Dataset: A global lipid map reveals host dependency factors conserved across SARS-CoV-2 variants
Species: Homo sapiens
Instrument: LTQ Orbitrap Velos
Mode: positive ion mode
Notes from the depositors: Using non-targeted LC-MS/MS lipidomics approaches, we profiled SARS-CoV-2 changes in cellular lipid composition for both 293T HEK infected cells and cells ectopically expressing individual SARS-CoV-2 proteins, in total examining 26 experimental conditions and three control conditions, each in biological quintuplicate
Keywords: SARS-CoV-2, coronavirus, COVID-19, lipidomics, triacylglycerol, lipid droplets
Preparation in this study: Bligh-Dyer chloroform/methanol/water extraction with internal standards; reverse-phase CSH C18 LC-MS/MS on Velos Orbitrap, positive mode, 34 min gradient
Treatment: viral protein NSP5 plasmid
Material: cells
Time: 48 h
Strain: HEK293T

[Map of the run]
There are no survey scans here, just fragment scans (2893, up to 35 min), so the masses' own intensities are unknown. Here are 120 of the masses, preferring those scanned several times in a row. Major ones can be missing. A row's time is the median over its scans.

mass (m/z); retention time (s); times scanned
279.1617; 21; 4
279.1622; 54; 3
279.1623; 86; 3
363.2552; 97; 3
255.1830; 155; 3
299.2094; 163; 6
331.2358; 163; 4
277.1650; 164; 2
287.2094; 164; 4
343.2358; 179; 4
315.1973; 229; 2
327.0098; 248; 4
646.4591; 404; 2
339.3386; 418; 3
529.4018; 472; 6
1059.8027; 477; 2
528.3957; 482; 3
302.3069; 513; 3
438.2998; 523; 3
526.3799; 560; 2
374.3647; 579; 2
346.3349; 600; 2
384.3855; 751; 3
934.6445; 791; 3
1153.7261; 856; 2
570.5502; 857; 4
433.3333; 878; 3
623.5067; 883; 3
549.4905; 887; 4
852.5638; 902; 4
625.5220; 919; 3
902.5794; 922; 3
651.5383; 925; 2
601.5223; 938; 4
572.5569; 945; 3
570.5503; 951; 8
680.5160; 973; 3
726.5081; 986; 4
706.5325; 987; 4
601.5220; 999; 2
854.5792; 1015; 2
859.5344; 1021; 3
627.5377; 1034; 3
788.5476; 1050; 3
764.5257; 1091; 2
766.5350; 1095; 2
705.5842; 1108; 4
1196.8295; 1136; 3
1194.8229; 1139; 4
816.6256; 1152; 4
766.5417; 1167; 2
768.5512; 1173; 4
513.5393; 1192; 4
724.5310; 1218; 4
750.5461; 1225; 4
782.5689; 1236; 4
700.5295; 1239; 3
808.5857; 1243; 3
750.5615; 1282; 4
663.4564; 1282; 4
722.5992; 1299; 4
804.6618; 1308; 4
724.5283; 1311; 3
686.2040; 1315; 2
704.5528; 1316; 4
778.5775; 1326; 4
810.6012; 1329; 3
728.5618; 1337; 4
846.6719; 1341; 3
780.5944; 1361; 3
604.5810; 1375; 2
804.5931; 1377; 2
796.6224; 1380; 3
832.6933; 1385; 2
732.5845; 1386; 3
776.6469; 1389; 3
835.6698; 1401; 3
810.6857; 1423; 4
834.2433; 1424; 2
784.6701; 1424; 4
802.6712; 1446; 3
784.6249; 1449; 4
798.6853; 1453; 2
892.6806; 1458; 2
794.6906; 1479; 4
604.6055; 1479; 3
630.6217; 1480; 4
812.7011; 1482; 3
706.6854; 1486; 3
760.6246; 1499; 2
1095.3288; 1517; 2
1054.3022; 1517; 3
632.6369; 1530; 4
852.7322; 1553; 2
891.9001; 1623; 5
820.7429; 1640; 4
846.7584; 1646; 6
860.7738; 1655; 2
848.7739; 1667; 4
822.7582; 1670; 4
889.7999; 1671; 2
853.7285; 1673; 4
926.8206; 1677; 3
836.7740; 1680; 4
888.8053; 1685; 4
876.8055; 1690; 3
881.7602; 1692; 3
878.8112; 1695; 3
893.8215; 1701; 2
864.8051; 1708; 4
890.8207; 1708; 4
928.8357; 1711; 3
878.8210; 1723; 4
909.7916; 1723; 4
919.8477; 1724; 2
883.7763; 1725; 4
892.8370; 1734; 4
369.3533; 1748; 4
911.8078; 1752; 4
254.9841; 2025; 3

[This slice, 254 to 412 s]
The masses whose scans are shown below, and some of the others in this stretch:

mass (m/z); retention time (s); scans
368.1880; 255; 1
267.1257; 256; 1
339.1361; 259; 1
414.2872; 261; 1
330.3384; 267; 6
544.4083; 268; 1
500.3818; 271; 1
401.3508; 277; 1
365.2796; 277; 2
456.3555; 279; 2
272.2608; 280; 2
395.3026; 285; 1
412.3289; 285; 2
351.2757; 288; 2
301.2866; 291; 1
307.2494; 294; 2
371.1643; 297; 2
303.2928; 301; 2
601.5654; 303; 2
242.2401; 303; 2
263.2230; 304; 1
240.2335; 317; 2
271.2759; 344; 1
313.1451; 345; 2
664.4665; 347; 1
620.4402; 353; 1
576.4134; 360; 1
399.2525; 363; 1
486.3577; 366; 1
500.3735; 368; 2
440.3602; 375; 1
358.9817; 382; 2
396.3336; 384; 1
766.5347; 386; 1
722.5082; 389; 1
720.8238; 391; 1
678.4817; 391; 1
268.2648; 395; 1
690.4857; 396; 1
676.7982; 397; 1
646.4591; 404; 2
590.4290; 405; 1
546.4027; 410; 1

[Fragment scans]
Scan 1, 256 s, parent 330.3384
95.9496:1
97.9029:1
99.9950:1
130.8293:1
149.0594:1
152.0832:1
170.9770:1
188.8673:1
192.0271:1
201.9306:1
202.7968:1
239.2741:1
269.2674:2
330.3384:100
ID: Tentative composition C20H44NO2+. This scan alone may not settle the call.

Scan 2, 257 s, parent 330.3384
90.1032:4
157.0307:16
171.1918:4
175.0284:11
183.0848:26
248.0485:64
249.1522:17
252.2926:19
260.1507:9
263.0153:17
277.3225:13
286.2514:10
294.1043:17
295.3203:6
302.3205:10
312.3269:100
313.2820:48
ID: Tentative composition C20H44NO2+. Much of the strong signal is not assigned to this ion.

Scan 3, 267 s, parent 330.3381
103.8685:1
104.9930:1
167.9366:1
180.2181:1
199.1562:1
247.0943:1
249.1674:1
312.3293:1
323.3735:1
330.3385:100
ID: Tentative composition C20H44NO2+.

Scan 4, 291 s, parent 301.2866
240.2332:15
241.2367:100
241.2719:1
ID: Tentative composition C17H37N2O2+. Much of the strong signal is not assigned to this ion.

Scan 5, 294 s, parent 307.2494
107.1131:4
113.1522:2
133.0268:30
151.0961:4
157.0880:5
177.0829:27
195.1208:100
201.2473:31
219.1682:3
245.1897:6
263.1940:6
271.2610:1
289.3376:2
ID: Tentative composition C16H35O5+.

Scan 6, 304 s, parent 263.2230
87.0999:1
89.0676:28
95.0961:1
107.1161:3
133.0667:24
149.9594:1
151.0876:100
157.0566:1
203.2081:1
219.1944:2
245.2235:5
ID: The ion is C14H31O4+. This scan alone may not settle the call. Much of the strong signal is not assigned to this ion.

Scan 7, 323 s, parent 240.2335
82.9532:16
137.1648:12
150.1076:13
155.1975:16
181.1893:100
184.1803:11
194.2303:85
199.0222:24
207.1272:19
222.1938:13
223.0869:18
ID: Tentative composition C15H30NO+. This scan alone may not settle the call. Much of the strong signal is not assigned to this ion.

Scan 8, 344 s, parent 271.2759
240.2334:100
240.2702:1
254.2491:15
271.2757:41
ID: [M+H]+ of C16H34N2O; a weak lead is N-[3-(methylamino)propyl]dodecanamide, CCCCCCCCCCCC(=O)NCCCNC or something close to it.
Fragment ions: 240.2334 = C15H30NO+ loss of CH5N; 254.2491 = C16H32NO+ loss of NH3; 271.2757 = precursor

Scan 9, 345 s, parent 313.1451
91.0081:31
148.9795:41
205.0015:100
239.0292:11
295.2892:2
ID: The ion is C19H21O4+. This scan alone may not settle the call. Much of the strong signal is not assigned to this ion.

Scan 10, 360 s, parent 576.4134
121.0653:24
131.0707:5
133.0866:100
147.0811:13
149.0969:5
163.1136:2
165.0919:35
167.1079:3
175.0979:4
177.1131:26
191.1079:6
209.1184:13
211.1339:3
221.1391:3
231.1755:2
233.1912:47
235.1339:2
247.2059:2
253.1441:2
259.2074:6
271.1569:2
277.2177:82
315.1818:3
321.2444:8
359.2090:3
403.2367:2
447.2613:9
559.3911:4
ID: [M+NH4]+ of C30H54O9; best candidate, uncertain: Anapoe-X-114, CC(C)(C)CC(C)(C)c1ccc(OCCOCCOCCOCCOCCOCCOCCOCCO)cc1. Class: Benzene and substituted derivatives.
Fragment ions: 121.0653 = C8H9O+; 131.0707 = C6H11O3+; 133.0866 = C6H13O3+; 147.0811 = C10H11O+; 149.0969 = C10H13O+; 165.0919 = C10H13O2+; 177.1131 = C8H17O4+; 191.1079 = C12H15O2+; 209.1184 = C12H17O3+; 233.1912 = C16H25O+; 259.2074 = C18H27O+; 277.2177 = C18H29O2+; 447.2613 = C22H39O9+
Chance of each structure for C30H54O9 [M+NH4]+: Anapoe-X-114, CC(C)(C)CC(C)(C)c1ccc(OCCOCCOCCOCCOCCOCCOCCOCCO)cc1 (61%); not listed (39%)

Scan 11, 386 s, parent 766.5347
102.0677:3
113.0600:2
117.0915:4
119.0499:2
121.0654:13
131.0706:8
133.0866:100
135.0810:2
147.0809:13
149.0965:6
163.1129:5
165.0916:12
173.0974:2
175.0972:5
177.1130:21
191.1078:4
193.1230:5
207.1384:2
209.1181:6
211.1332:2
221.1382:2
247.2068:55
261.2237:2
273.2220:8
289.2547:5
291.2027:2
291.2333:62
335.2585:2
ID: [M+NH4]+ of C39H72O13; a weak lead is CCCCCCCCCc1ccc(OCCOCCOCCOCCOCCOCCOCCOCCOCCOCCOCCOCCO)cc1 or something close to it. Class: Phenol ethers.
Fragment ions: 117.0915 = C6H13O2+; 121.0654 = C8H9O+; 131.0706 = C6H11O3+; 133.0866 = C6H13O3+; 147.0809 = C10H11O+; 149.0965 = C10H13O+; 163.1129 = C11H15O+; 165.0916 = C10H13O2+; 175.0972 = C8H15O4+; 177.1130 = C8H17O4+; 193.1230 = C12H17O2+; 209.1181 = C12H17O3+; 247.2068 = C17H27O+; 273.2220 = C19H29O+; 289.2547 = C20H33O+; 291.2333 = C19H31O2+
Chance of each structure for C39H72O13 [M+NH4]+: CCCCCCCCCc1ccc(OCCOCCOCCOCCOCCOCCOCCOCCOCCOCCOCCOCCO)cc1 (36%); CCC(C)CCC(CC)c1ccc(OCCOCCOCCOCCOCCOCCOCCOCCOCCOCCOCCOCCO)cc1 (4%); CCCCCCC(C)(C)c1ccc(OCCOCCOCCOCCOCCOCCOCCOCCOCCOCCOCCOCCO)cc1 (3%); not listed (57%)

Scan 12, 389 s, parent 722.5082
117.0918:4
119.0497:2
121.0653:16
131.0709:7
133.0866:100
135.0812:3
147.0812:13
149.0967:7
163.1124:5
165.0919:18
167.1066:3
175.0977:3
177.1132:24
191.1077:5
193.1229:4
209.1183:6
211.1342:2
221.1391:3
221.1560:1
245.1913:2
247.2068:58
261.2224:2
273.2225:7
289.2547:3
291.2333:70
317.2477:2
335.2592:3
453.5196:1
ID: [M+NH4]+ of C37H68O12; a weak lead is CCCCCCCCCc1ccc(OCCOCCOCCOCCOCCOCCOCCOCCOCCOCCOCCO)cc1 or something close to it. Class: Phenol ethers.
Fragment ions: 117.0918 = C6H13O2+; 121.0653 = C8H9O+; 131.0709 = C6H11O3+; 133.0866 = C6H13O3+; 147.0812 = C10H11O+; 149.0967 = C10H13O+; 163.1124 = C11H15O+; 165.0919 = C10H13O2+; 177.1132 = C8H17O4+; 191.1077 = C12H15O2+; 209.1183 = C12H17O3+; 247.2068 = C17H27O+; 273.2225 = C19H29O+; 291.2333 = C19H31O2+
Chance of each structure for C37H68O12 [M+NH4]+: CCCCCCCCCc1ccc(OCCOCCOCCOCCOCCOCCOCCOCCOCCOCCOCCO)cc1 (39%); CCCCCCC(C)(C)c1ccc(OCCOCCOCCOCCOCCOCCOCCOCCOCCOCCOCCO)cc1 (5%); CCC(C)CCC(CC)c1ccc(OCCOCCOCCOCCOCCOCCOCCOCCOCCOCCOCCO)cc1 (5%); CCCCCC(C)(CC)c1ccc(OCCOCCOCCOCCOCCOCCOCCOCCOCCOCCOCCO)cc1 (4%); not listed (47%)

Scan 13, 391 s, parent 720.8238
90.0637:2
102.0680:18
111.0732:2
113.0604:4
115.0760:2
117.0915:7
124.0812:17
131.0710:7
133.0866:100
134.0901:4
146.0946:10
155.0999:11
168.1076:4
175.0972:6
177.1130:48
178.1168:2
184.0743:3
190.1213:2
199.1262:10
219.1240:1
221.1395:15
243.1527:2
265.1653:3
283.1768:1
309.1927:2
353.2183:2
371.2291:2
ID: Low-mass fragments fit 133.0866 C6H13O3+, 131.0710 C6H11O3+, 117.0915 C6H13O2+. Possible markers: 133.0866 (polyethylene glycol unit).

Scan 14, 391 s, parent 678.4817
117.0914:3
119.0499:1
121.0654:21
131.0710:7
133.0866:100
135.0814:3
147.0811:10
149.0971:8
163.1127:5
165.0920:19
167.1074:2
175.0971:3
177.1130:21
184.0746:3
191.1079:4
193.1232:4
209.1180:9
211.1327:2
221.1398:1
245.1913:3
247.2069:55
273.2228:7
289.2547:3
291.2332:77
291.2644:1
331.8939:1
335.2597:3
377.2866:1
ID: [M+NH4]+ of C35H64O11; a weak lead is CCCCCCCCCc1ccc(OCCOCCOCCOCCOCCOCCOCCOCCOCCOCCO)cc1 or something close to it. Class: Phenol ethers.
Fragment ions: 121.0654 = C8H9O+; 131.0710 = C6H11O3+; 133.0866 = C6H13O3+; 147.0811 = C10H11O+; 149.0971 = C10H13O+; 163.1127 = C11H15O+; 165.0920 = C10H13O2+; 177.1130 = C8H17O4+; 191.1079 = C12H15O2+; 193.1232 = C12H17O2+; 209.1180 = C12H17O3+; 247.2069 = C17H27O+; 273.2228 = C19H29O+; 291.2332 = C19H31O2+
Chance of each structure for C35H64O11 [M+NH4]+: CCCCCCCCCc1ccc(OCCOCCOCCOCCOCCOCCOCCOCCOCCOCCO)cc1 (34%); CC(C)CC(C)CC(C)c1ccc(OCCOCCOCCOCCOCCOCCOCCOCCOCCOCCO)cc1 (6%); CCC(C)CCC(CC)c1ccc(OCCOCCOCCOCCOCCOCCOCCOCCOCCOCCO)cc1 (6%); CCCCCCC(C)(C)c1ccc(OCCOCCOCCOCCOCCOCCOCCOCCOCCOCCO)cc1 (4%); CC(C)CCCCCCc1ccc(OCCOCCOCCOCCOCCOCCOCCOCCOCCOCCO)cc1 (3%); not listed (47%)

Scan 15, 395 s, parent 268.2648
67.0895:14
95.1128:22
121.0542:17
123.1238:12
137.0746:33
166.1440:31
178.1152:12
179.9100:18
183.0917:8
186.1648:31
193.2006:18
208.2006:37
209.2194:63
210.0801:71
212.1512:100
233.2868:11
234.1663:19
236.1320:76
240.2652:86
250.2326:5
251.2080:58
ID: Tentative composition C17H34NO+. This scan alone may not settle the call. Much of the strong signal is not assigned to this ion.

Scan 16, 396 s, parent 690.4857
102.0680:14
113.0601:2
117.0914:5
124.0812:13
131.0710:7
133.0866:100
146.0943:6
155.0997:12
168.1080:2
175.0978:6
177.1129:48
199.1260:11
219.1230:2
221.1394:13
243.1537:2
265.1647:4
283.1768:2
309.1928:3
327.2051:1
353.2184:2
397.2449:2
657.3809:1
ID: Low-mass fragments fit 133.0866 C6H13O3+, 131.0710 C6H11O3+. Possible markers: 133.0866 (polyethylene glycol unit).

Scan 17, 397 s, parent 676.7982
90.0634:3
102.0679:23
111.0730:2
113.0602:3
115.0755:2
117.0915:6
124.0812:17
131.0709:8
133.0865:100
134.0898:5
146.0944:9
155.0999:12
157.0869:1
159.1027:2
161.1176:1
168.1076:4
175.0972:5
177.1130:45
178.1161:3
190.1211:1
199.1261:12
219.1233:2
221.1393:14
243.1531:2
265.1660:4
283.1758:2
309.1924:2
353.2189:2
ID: Low-mass fragments fit 133.0865 C6H13O3+, 131.0709 C6H11O3+, 117.0915 C6H13O2+. Possible markers: 133.0865 (polyethylene glycol unit).

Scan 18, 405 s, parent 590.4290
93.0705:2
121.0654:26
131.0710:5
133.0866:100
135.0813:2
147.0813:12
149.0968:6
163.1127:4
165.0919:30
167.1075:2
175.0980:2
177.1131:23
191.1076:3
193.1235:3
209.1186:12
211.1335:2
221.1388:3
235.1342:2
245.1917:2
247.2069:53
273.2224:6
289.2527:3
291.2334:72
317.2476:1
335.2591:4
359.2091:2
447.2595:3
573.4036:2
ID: [M+NH4]+ of C31H56O9; a weak lead is CCCCCCCCCc1ccc(OCCOCCOCCOCCOCCOCCOCCOCCO)cc1 or something close to it.
Fragment ions: 121.0654 = C8H9O+; 131.0710 = C6H11O3+; 147.0813 = C10H11O+; 149.0968 = C10H13O+; 165.0919 = C10H13O2+; 209.1186 = C12H17O3+; 247.2069 = C17H27O+; 273.2224 = C19H29O+; 291.2334 = C19H31O2+
Chance of each structure for C31H56O9 [M+NH4]+: CCCCCCCCCc1ccc(OCCOCCOCCOCCOCCOCCOCCOCCO)cc1 (32%); CCCCCCC(C)(C)c1ccc(OCCOCCOCCOCCOCCOCCOCCOCCO)cc1 (6%); CCC(C)CCC(CC)c1ccc(OCCOCCOCCOCCOCCOCCOCCOCCO)cc1 (4%); CCCCC(CCCC)c1ccc(OCCOCCOCCOCCOCCOCCOCCOCCO)cc1 (4%); CCCCCC(C)(CC)c1ccc(OCCOCCOCCOCCOCCOCCOCCOCCO)cc1 (3%); not listed (51%)

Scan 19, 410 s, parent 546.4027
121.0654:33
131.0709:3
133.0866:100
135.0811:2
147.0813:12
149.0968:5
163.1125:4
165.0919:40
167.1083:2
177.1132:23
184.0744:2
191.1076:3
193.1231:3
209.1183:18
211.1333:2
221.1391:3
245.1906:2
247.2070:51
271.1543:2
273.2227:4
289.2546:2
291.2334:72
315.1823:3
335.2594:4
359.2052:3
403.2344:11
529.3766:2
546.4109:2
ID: [M+NH4]+ of C29H52O8; a weak lead is CCCCCCCCCc1ccc(OCCOCCOCCOCCOCCOCCOCCO)cc1 or something close to it.
Fragment ions: 121.0654 = C8H9O+; 147.0813 = C10H11O+; 149.0968 = C10H13O+; 165.0919 = C10H13O2+; 209.1183 = C12H17O3+; 247.2070 = C17H27O+; 291.2334 = C19H31O2+; 403.2344 = C20H35O8+
Chance of each structure for C29H52O8 [M+NH4]+: CCCCCCCCCc1ccc(OCCOCCOCCOCCOCCOCCOCCO)cc1 (21%); CCCCCCC(C)(C)c1ccc(OCCOCCOCCOCCOCCOCCOCCO)cc1 (17%); not listed (62%)

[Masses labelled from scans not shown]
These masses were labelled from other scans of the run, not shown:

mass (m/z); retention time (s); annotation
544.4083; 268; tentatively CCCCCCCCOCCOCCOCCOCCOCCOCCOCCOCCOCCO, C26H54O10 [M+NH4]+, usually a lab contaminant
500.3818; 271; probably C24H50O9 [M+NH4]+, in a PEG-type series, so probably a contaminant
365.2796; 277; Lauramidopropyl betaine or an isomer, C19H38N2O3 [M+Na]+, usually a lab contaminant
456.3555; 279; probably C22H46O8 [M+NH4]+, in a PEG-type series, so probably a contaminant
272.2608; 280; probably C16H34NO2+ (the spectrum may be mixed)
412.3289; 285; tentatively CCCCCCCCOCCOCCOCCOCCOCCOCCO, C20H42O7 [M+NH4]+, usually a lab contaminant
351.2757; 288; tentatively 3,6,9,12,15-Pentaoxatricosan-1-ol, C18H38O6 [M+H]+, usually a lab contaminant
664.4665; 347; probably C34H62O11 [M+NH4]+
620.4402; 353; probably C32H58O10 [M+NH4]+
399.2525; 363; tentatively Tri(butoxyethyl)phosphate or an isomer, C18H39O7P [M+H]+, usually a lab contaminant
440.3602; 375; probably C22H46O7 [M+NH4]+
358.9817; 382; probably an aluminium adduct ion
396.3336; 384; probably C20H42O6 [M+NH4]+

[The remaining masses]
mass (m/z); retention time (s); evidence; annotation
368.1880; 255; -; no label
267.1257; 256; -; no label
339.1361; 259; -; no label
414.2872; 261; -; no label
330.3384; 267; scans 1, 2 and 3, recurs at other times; tentatively C20H44NO2+ (perhaps background, or a peak's tail)
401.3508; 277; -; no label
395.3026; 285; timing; probably [M+H]+ of the molecule that gives 412.3289 (tentatively CCCCCCCCOCCOCCOCCOCCOCCOCCO), usually a lab contaminant
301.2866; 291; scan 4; tentatively C17H37N2O2+ (the spectrum may be mixed)
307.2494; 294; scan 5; tentatively C16H35O5+
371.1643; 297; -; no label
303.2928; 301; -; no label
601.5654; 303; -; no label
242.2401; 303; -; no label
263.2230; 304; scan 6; probably C14H31O4+ (the spectrum may be mixed)
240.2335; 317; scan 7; tentatively C15H30NO+ (the spectrum may be mixed)
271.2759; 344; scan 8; tentatively N-[3-(methylamino)propyl]dodecanamide or an isomer, C16H34N2O [M+H]+, usually a lab contaminant
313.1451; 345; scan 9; probably C19H21O4+ (the spectrum may be mixed)
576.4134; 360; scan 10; tentatively Anapoe-X-114, C30H54O9 [M+NH4]+, usually a lab contaminant
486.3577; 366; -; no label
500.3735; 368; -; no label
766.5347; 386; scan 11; tentatively CCCCCCCCCc1ccc(OCCOCCOCCOCCOCCOCCOCCOCCOCCOCCOCCOCCO)cc1 or an isomer, C39H72O13 [M+NH4]+, usually a lab contaminant
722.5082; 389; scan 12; tentatively CCCCCCCCCc1ccc(OCCOCCOCCOCCOCCOCCOCCOCCOCCOCCOCCO)cc1 or an isomer, C37H68O12 [M+NH4]+, usually a lab contaminant
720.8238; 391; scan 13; no label
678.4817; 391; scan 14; tentatively CCCCCCCCCc1ccc(OCCOCCOCCOCCOCCOCCOCCOCCOCCOCCO)cc1 or an isomer, C35H64O11 [M+NH4]+, usually a lab contaminant
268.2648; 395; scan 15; tentatively C17H34NO+ (the spectrum may be mixed)
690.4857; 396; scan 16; no label
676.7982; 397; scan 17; no label
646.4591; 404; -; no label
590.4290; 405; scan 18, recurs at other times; tentatively CCCCCCCCCc1ccc(OCCOCCOCCOCCOCCOCCOCCOCCO)cc1 or an isomer, C31H56O9 [M+NH4]+, usually a lab contaminant (perhaps background, or a peak's tail)
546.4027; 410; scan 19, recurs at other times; tentatively CCCCCCCCCc1ccc(OCCOCCOCCOCCOCCOCCOCCO)cc1 or an isomer, C29H52O8 [M+NH4]+, usually a lab contaminant (perhaps background, or a peak's tail)

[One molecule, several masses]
- At 285 s, 2 masses probably come from one molecule, tentatively CCCCCCCCOCCOCCOCCOCCOCCOCCO (C20H42O7), usually a lab contaminant: 412.3289 [M+NH4]+ and 395.3026 [M+H]+.